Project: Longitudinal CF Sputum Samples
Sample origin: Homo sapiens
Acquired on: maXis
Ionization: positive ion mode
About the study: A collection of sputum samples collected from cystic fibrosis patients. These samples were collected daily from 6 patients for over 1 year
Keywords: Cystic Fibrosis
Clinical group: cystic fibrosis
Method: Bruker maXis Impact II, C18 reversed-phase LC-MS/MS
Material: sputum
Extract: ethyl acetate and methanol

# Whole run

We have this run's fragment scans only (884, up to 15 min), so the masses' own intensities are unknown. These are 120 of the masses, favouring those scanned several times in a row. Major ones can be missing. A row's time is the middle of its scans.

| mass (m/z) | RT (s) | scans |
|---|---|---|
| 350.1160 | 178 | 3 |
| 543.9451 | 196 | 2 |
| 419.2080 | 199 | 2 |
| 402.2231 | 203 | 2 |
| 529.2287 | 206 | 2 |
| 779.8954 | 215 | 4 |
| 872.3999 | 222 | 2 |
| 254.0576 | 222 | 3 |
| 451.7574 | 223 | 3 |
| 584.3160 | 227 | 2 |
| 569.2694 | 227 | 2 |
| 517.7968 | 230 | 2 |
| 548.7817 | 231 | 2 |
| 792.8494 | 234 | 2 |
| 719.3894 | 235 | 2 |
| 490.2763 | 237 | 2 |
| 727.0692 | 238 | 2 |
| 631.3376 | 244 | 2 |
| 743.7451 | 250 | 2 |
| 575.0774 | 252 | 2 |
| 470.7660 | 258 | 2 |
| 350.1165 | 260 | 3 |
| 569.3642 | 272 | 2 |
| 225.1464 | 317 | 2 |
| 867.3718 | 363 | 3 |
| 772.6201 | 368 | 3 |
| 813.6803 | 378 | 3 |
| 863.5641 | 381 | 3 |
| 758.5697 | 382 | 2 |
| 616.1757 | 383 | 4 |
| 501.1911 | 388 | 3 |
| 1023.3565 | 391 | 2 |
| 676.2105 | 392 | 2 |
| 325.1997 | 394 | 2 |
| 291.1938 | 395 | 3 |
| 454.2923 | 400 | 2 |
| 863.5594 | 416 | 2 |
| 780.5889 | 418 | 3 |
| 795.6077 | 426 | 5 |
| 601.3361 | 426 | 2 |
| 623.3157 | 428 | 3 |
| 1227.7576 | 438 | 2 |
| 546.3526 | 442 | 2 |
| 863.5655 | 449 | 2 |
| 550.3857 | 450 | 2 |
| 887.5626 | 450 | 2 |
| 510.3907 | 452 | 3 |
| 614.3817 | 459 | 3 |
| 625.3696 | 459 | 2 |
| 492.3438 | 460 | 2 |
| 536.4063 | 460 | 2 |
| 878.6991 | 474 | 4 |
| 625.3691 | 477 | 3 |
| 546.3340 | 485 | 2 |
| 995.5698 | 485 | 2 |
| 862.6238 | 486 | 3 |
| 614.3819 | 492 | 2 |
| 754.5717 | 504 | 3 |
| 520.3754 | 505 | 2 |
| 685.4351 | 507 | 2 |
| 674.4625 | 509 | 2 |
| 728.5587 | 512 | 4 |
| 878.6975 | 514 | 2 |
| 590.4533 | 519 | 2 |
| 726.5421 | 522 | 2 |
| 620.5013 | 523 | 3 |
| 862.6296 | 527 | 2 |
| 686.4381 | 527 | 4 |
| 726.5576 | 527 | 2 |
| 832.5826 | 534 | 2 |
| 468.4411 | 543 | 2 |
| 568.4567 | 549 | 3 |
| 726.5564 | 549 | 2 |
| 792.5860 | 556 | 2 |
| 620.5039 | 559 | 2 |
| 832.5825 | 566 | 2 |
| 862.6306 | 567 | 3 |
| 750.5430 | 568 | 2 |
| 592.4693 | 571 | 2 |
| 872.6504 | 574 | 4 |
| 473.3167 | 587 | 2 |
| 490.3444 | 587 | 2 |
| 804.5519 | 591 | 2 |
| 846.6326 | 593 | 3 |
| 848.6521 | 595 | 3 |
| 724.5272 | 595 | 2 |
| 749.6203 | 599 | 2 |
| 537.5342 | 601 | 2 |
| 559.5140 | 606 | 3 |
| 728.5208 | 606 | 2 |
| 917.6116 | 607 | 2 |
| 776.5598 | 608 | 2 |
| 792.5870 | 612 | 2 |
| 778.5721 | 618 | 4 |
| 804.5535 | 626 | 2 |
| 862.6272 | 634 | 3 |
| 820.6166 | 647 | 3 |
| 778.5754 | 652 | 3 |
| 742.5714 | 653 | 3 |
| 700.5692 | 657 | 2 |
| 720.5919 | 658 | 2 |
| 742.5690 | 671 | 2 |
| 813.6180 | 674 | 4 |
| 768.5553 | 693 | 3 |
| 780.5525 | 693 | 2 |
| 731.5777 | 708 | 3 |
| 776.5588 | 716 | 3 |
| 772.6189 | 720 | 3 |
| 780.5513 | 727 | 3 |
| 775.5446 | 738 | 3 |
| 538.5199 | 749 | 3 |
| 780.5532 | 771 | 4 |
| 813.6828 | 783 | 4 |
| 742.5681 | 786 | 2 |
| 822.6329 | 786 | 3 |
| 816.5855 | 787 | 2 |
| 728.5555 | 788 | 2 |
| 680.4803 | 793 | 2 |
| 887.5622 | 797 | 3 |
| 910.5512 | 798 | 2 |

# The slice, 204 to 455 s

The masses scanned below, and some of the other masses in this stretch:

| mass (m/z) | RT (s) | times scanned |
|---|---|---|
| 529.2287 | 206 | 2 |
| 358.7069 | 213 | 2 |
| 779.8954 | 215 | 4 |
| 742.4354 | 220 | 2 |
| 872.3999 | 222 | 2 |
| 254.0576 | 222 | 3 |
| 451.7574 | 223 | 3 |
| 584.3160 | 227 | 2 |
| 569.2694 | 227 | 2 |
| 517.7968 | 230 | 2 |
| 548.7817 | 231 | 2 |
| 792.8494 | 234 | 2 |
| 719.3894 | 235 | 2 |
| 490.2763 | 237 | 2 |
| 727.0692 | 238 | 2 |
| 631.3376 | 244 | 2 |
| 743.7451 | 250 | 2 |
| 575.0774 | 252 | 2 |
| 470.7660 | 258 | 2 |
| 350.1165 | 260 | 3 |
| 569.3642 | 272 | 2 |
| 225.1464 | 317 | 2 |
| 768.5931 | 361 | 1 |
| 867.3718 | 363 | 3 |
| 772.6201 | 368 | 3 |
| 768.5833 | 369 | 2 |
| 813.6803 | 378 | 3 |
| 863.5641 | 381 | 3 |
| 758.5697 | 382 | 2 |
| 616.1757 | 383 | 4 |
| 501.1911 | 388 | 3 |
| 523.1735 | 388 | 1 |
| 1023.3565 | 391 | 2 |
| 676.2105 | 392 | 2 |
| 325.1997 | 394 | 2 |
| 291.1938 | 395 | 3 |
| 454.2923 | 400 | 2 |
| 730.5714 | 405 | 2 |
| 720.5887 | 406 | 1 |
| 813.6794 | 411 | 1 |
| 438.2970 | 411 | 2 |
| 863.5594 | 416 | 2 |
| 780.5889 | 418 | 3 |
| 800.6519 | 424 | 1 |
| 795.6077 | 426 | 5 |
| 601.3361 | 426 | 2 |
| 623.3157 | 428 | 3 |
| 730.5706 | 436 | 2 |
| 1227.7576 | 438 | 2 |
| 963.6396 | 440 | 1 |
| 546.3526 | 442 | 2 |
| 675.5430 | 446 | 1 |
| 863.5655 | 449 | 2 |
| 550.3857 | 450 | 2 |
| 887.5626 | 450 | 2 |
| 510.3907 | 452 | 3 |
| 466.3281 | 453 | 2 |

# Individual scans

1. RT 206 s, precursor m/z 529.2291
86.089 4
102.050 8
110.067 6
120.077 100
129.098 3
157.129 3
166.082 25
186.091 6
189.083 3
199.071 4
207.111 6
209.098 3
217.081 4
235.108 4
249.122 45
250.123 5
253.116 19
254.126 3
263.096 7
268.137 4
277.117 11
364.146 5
Fragment formulas: 249.122 C13H17N2O3+, 120.077 C3H10N3O2+. Likely formula C26H32N4O8 ([M+H]+, ion C26H33N4O8+). Likely class: Polypeptides.
Structure candidates for C26H32N4O8 [M+H]+, most likely first: NC(Cc1ccccc1)C(=O)NC(CCC(=O)O)C(=O)NC(CO)C(=O)NC(Cc1ccccc1)C(=O)O (in silico), p=22%; none of these, p=78%

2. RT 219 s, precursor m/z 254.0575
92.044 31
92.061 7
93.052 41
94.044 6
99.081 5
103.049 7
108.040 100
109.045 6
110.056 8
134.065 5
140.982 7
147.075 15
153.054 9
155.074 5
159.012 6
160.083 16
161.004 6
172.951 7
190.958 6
Fragment formulas: 159.012 C6H7O3S+, 153.054 C8H9O3+, 103.049 C3H7N2O2+. Likely formula C10H11N3O3S ([M+H]+, ion C10H12N3O3S+).

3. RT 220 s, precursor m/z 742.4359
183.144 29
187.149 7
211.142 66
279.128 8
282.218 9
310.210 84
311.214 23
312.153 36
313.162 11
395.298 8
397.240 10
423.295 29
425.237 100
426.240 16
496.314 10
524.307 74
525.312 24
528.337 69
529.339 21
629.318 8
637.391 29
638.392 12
Assigned product ions: 637.391 C31H53N6O8+, 629.318 C27H45N6O11+, 279.128 C9H19N4O6+, 187.149 C14H19+. Likely formula C34H59N7O11 ([M+H]+, ion C34H60N7O11+).

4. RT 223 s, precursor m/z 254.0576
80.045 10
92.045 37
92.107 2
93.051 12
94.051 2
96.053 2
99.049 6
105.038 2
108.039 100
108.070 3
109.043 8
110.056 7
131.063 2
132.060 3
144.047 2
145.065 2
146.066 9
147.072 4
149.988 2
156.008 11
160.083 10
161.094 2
Likely formula C10H11N3O3S ([M+H]+, ion C10H12N3O3S+).

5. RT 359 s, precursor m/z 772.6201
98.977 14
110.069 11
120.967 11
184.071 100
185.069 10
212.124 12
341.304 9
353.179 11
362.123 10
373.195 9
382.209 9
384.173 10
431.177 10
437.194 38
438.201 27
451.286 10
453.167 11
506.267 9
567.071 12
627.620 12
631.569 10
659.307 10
ether phosphatidylcholine; PC O-36:2; C44H86NO7P; [M+H]+. Only the total of carbons and double bonds is known.

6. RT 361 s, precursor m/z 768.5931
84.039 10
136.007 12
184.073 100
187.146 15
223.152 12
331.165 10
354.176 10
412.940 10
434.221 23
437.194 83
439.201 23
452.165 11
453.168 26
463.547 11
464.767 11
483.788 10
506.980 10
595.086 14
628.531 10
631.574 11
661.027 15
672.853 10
Fragments: 631.574 C38H80O4P+, 628.531 C40H70NO4+, 187.146 C14H19+. Lipid: PC O-36:4 (C44H82NO7P, [M+H]+).

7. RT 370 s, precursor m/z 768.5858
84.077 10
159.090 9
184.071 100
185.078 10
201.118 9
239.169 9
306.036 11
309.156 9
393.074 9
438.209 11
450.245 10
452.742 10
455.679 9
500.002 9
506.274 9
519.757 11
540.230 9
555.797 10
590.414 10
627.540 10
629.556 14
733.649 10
Lipid: PC O-36:4 (C44H82NO7P, [M+H]+).

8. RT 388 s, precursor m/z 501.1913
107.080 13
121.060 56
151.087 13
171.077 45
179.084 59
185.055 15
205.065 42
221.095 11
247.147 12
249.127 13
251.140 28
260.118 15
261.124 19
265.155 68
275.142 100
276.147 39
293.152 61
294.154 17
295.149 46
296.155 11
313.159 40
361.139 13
Fragment formulas: 185.055 C10H8F3+, 179.084 C14H11+. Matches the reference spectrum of Fluticasone propionate. Formula C25H31F3O5S, ion [M+H]+, structure CCC(=O)OC1(C(=O)SCF)C(C)CC2C3CC(F)C4=CC(=O)C=CC4(C)C3(F)C(O)CC21C. Belongs to Steroids and steroid derivatives.

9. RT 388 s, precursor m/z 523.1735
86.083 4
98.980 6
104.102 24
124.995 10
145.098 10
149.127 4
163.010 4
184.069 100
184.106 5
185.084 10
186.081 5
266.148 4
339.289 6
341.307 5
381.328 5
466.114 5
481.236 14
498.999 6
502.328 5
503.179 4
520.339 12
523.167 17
Comes out with scan 8, and the two masses fit one molecule, C25H31F3O5S, as [M+H]+ there and [M+Na]+ here. The ion is then C25H31F3NaO5S+.

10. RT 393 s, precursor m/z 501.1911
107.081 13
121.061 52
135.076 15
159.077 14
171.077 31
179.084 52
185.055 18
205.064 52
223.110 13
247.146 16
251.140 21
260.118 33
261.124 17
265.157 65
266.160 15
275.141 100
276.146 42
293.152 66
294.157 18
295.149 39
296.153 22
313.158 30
Fragment formulas: 265.157 C19H21O+, 251.140 C18H19O+, 185.055 C10H8F3+, 179.084 C14H11+. [M+H]+ of Fluticasone propionate (C25H31F3O5S); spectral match. CCC(=O)OC1(C(=O)SCF)C(C)CC2C3CC(F)C4=CC(=O)C=CC4(C)C3(F)C(O)CC21C. Class: Lipids and lipid-like molecules / Steroids and steroid derivatives.

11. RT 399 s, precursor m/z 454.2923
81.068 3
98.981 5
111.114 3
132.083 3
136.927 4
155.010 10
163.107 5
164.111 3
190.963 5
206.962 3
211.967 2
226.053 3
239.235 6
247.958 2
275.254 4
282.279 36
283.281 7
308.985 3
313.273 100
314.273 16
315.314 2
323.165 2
Peaks explained: 313.273 C19H37O3+, 282.279 C18H36NO+, 239.235 C16H31O+, 155.010 C3H8O5P+. Fragments are those of a lysophosphatidylethanolamine. Mass fits LPE 16:0, C21H44NO7P, as [M+H]+.

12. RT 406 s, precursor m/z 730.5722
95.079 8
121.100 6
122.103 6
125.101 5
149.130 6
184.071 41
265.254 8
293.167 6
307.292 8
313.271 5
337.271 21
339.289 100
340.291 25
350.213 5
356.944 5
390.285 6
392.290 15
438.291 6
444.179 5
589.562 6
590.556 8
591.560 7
Assigned ions: 339.289 C21H39O3+, 337.271 C21H37O3+. Ion formula C41H81NO7P+; adduct and structure open. Likely class: Glycerophospholipids.

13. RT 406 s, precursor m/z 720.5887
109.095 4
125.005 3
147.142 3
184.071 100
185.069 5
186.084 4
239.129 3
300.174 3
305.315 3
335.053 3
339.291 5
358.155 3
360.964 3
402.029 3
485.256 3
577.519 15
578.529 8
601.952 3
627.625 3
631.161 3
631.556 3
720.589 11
Fragment formulas: 578.529 C33H73NO4P+, 577.519 C37H69O4+. ether phosphatidylcholine; PC O-32:0; C40H82NO7P; [M+H]+.

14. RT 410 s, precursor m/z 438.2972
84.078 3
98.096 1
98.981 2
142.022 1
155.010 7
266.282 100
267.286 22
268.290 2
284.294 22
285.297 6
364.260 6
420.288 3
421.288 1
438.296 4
Assigned product ions: 364.260 C18H39NO4P+, 284.294 C18H38NO+, 266.282 C18H36N+, 155.010 C3H8O5P+, 98.096 C6H12N+. LPE O-16:1, C21H44NO6P, [M+H]+ (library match).

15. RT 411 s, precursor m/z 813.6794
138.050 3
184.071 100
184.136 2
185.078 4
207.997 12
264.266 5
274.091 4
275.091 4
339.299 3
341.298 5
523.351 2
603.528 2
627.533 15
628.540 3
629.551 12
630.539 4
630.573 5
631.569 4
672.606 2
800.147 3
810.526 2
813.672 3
SM 42:2;O2, C47H93N2O6P, [M+H]+; sphingomyelin by its class-specific fragments.

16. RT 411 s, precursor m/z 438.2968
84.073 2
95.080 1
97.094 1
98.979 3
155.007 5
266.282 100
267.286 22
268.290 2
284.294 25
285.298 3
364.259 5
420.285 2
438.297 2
Neutral losses: H2O (water) to 420.285, C3H6O2 (methyl acetate or propionic acid) to 364.259. Level 3: C21H44NO6P | [M+H]+ | LPE O-16:1 or isomer. Compound class: ether lysophosphatidylethanolamine.

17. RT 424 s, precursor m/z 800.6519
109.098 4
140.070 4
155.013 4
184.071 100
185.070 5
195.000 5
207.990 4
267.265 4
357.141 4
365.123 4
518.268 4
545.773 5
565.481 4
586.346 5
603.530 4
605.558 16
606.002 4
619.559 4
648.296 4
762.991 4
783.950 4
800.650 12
Peaks explained: 605.558 C36H78O4P+, 603.530 C39H71O4+. Lipid: PC O-38:2 (C46H90NO7P, [M+H]+).

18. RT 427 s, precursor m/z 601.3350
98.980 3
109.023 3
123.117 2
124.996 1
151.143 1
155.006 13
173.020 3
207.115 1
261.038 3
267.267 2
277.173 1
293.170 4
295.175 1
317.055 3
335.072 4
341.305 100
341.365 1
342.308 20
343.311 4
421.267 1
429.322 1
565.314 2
Assigned ions: 341.305 C21H41O3+, 335.072 C9H20O11P+. [M+H]+ of LPI 18:0, C27H53O12P.

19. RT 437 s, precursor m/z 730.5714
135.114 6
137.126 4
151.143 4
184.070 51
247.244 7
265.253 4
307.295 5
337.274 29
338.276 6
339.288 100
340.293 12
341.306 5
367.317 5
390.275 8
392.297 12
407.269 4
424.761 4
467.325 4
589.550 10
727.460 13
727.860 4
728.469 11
Assigned product ions: 341.306 C21H41O3+, 339.288 C21H39O3+, 337.274 C21H37O3+, 247.244 C18H31+. Ion formula C41H81NO7P+; adduct and structure open. Likely class: Glycerophospholipids.

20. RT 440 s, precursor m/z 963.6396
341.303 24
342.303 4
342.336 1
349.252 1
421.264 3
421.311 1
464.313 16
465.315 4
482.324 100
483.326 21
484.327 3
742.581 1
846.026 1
Ion formula C46H97N2O14P2+; adduct and structure open. Likely class: Glycerophospholipids.

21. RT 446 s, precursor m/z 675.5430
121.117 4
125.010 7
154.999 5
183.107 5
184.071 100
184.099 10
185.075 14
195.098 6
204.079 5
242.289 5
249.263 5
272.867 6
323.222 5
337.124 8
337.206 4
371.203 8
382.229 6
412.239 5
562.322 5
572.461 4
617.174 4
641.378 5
SM 32:1;O2, C37H75N2O6P, [M+H]+; sphingomyelin by its class-specific fragments.

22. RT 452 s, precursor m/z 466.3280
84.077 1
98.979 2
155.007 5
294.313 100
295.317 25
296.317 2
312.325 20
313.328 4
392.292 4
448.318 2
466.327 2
Fragment formulas: 312.325 C20H42NO+, 294.313 C20H40N+. Likely formula C23H48NO6P ([M+H]+, ion C23H49NO6P+). Likely class: Glycerophospholipids.
Structure candidates for C23H48NO6P [M+H]+, most likely first: CCCCCCCCC=CCCCCCCCCNCCOP(=O)(O)OCC(O)CO (in silico), p=9%; none of these, p=91%

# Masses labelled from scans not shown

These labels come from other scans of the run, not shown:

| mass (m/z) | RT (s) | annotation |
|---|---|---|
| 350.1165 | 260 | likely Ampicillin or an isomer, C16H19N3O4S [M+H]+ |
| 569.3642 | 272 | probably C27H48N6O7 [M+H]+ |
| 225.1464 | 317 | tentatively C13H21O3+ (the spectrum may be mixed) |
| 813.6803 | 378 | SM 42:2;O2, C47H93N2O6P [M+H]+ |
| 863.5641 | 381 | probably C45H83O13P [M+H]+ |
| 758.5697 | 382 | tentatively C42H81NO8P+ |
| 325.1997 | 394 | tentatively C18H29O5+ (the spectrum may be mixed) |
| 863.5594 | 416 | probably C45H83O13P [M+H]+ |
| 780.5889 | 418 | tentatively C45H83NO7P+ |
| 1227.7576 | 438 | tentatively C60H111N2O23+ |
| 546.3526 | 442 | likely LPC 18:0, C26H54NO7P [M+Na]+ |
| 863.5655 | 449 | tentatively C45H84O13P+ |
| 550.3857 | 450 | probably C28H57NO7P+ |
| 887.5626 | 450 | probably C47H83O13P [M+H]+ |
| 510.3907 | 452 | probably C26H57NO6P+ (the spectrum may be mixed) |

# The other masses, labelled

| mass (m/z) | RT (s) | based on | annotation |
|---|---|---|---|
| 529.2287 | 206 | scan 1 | probably C26H32N4O8 [M+H]+ |
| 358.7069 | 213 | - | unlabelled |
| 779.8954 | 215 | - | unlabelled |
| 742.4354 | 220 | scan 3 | probably C34H59N7O11 [M+H]+ |
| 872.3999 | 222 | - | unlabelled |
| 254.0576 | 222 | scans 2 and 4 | probably C10H11N3O3S [M+H]+ |
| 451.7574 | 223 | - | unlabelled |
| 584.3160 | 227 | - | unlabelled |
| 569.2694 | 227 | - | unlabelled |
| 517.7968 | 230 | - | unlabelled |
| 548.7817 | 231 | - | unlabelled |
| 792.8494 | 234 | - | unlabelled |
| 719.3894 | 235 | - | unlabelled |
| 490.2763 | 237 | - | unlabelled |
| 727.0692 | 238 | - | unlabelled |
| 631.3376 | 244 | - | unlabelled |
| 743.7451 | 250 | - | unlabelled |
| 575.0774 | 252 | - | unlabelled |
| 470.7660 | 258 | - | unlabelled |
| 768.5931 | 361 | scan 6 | PC O-36:4, C44H82NO7P [M+H]+ |
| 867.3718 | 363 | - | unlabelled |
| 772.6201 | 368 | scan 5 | PC O-36:2, C44H86NO7P [M+H]+ |
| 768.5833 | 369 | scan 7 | PC O-36:4, C44H82NO7P [M+H]+ |
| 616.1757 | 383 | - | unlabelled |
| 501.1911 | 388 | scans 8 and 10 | putatively Fluticasone propionate, C25H31F3O5S [M+H]+ |
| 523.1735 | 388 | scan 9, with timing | probably [M+Na]+ of the molecule that gives 501.1911 (putatively Fluticasone propionate) |
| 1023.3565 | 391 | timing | probably [2M+Na]+ of the molecule that gives 501.1911 (putatively Fluticasone propionate) |
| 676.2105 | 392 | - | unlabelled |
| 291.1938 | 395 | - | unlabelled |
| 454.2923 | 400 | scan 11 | LPE 16:0, C21H44NO7P [M+H]+ |
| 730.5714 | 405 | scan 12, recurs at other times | C41H81NO7P+ (perhaps background, or a peak's tail) |
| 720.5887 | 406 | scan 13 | PC O-32:0, C40H82NO7P [M+H]+ |
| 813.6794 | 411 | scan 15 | SM 42:2;O2, C47H93N2O6P [M+H]+ |
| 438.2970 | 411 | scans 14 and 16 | putatively LPE O-16:1, C21H44NO6P [M+H]+ |
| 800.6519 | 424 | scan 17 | PC O-38:2, C46H90NO7P [M+H]+ |
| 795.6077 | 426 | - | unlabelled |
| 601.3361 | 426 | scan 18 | LPI 18:0, C27H53O12P [M+H]+ |
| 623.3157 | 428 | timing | probably [M+Na]+ of the molecule that gives 601.3361 (LPI 18:0) |
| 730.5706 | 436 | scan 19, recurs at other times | C41H81NO7P+ (perhaps background, or a peak's tail) |
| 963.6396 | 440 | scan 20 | C46H97N2O14P2+ |
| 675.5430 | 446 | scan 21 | SM 32:1;O2, C37H75N2O6P [M+H]+ |
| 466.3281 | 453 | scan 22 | probably C23H48NO6P [M+H]+ |

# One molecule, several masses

- At 388 s, 3 masses probably come from one molecule, putatively Fluticasone propionate (C25H31F3O5S): 501.1911 [M+H]+, 523.1735 [M+Na]+ and 1023.3565 [2M+Na]+.
- At 426 s, 2 masses probably come from one molecule, LPI 18:0 (C27H53O12P): 601.3361 [M+H]+ and 623.3157 [M+Na]+.